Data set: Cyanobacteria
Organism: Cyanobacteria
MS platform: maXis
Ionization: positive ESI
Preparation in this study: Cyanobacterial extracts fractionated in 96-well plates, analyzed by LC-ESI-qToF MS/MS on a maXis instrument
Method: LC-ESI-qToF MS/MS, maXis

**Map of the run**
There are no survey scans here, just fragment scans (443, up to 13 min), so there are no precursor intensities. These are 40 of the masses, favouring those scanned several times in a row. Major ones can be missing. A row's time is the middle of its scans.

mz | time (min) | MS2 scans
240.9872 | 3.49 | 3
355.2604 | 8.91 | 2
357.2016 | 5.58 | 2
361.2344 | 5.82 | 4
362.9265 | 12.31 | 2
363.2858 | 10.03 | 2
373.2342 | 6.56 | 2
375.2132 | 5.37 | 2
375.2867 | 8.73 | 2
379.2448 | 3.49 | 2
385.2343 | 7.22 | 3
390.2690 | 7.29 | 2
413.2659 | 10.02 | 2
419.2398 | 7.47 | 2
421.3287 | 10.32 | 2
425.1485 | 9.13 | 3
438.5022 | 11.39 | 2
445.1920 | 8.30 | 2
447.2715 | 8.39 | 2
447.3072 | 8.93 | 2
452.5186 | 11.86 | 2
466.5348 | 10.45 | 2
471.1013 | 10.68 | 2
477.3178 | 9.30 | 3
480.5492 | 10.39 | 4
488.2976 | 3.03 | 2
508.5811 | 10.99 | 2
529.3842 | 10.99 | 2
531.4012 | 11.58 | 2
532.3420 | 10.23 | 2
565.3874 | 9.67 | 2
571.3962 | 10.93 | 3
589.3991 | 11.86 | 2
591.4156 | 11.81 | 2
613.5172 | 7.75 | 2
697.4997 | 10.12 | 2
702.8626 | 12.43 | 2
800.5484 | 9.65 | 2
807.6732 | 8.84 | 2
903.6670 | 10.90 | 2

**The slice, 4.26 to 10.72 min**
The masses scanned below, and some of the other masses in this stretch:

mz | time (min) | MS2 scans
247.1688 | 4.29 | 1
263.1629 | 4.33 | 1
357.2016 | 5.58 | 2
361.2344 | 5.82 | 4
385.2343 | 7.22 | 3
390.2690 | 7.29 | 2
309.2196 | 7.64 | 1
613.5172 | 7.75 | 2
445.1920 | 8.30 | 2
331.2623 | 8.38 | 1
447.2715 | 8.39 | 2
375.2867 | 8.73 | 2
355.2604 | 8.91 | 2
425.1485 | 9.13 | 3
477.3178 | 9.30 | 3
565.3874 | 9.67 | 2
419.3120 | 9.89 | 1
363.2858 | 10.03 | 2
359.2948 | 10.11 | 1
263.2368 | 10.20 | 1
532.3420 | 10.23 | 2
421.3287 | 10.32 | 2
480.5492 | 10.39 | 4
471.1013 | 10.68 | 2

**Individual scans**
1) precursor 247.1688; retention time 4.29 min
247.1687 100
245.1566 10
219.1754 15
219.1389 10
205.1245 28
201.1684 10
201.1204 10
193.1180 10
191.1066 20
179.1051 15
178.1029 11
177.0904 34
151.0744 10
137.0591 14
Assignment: Ion formula C16H23O2+; adduct and structure open.

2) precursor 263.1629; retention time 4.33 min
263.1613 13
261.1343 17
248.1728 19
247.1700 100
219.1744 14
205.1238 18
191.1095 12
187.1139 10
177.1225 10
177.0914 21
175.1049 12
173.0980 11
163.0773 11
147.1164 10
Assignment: Ion formula probably C16H23O3+.

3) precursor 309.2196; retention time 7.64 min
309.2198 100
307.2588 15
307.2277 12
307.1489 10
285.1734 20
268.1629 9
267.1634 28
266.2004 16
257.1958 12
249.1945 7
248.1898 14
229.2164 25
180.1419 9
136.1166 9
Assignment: Ion formula C20H30NaO+; adduct and structure open. This ion alone may not settle the call. Some main peaks are unassigned, so the spectrum may be mixed.

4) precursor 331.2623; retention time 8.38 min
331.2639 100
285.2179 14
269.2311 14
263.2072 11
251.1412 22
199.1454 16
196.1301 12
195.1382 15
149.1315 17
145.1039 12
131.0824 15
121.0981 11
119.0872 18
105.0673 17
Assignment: Ion formula probably C22H35O2+.

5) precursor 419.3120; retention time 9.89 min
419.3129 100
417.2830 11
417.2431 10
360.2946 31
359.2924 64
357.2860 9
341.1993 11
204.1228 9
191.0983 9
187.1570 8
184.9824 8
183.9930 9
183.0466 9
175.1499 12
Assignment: Ion formula probably C24H44NaO4+.

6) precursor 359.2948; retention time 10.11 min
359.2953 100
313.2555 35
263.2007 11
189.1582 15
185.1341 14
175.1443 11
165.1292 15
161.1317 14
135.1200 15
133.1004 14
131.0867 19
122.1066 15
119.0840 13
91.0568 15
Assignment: Ion formula probably C24H39O2+.

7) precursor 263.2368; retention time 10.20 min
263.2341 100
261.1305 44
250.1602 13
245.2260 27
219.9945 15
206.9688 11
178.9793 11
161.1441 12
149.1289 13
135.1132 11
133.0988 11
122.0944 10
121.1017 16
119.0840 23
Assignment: Ion formula probably C18H31O+.

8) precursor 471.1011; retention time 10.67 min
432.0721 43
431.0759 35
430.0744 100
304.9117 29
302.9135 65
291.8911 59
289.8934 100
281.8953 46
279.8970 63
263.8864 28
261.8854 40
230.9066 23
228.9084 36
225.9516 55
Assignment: Likely inorganic or metal-containing ion.

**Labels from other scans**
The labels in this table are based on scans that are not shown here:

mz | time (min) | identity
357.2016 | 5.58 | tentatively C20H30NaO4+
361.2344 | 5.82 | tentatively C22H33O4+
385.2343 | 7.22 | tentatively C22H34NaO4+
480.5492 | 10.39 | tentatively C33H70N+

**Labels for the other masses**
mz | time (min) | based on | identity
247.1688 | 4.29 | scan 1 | probably C16H23O2+
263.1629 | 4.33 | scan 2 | tentatively C16H23O3+
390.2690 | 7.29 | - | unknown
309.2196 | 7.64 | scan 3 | probably C20H30NaO+ (the spectrum may be mixed)
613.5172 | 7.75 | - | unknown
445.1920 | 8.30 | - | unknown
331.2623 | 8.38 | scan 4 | tentatively C22H35O2+
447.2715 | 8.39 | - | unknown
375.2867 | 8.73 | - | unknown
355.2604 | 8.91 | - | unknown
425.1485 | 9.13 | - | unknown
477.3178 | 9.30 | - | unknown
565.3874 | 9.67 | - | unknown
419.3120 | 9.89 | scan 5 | tentatively C24H44NaO4+
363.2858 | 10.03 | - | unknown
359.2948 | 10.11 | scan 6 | tentatively C24H39O2+
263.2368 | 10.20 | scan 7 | tentatively C18H31O+
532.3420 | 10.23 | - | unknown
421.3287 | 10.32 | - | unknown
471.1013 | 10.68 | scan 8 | probably an inorganic or metal-containing ion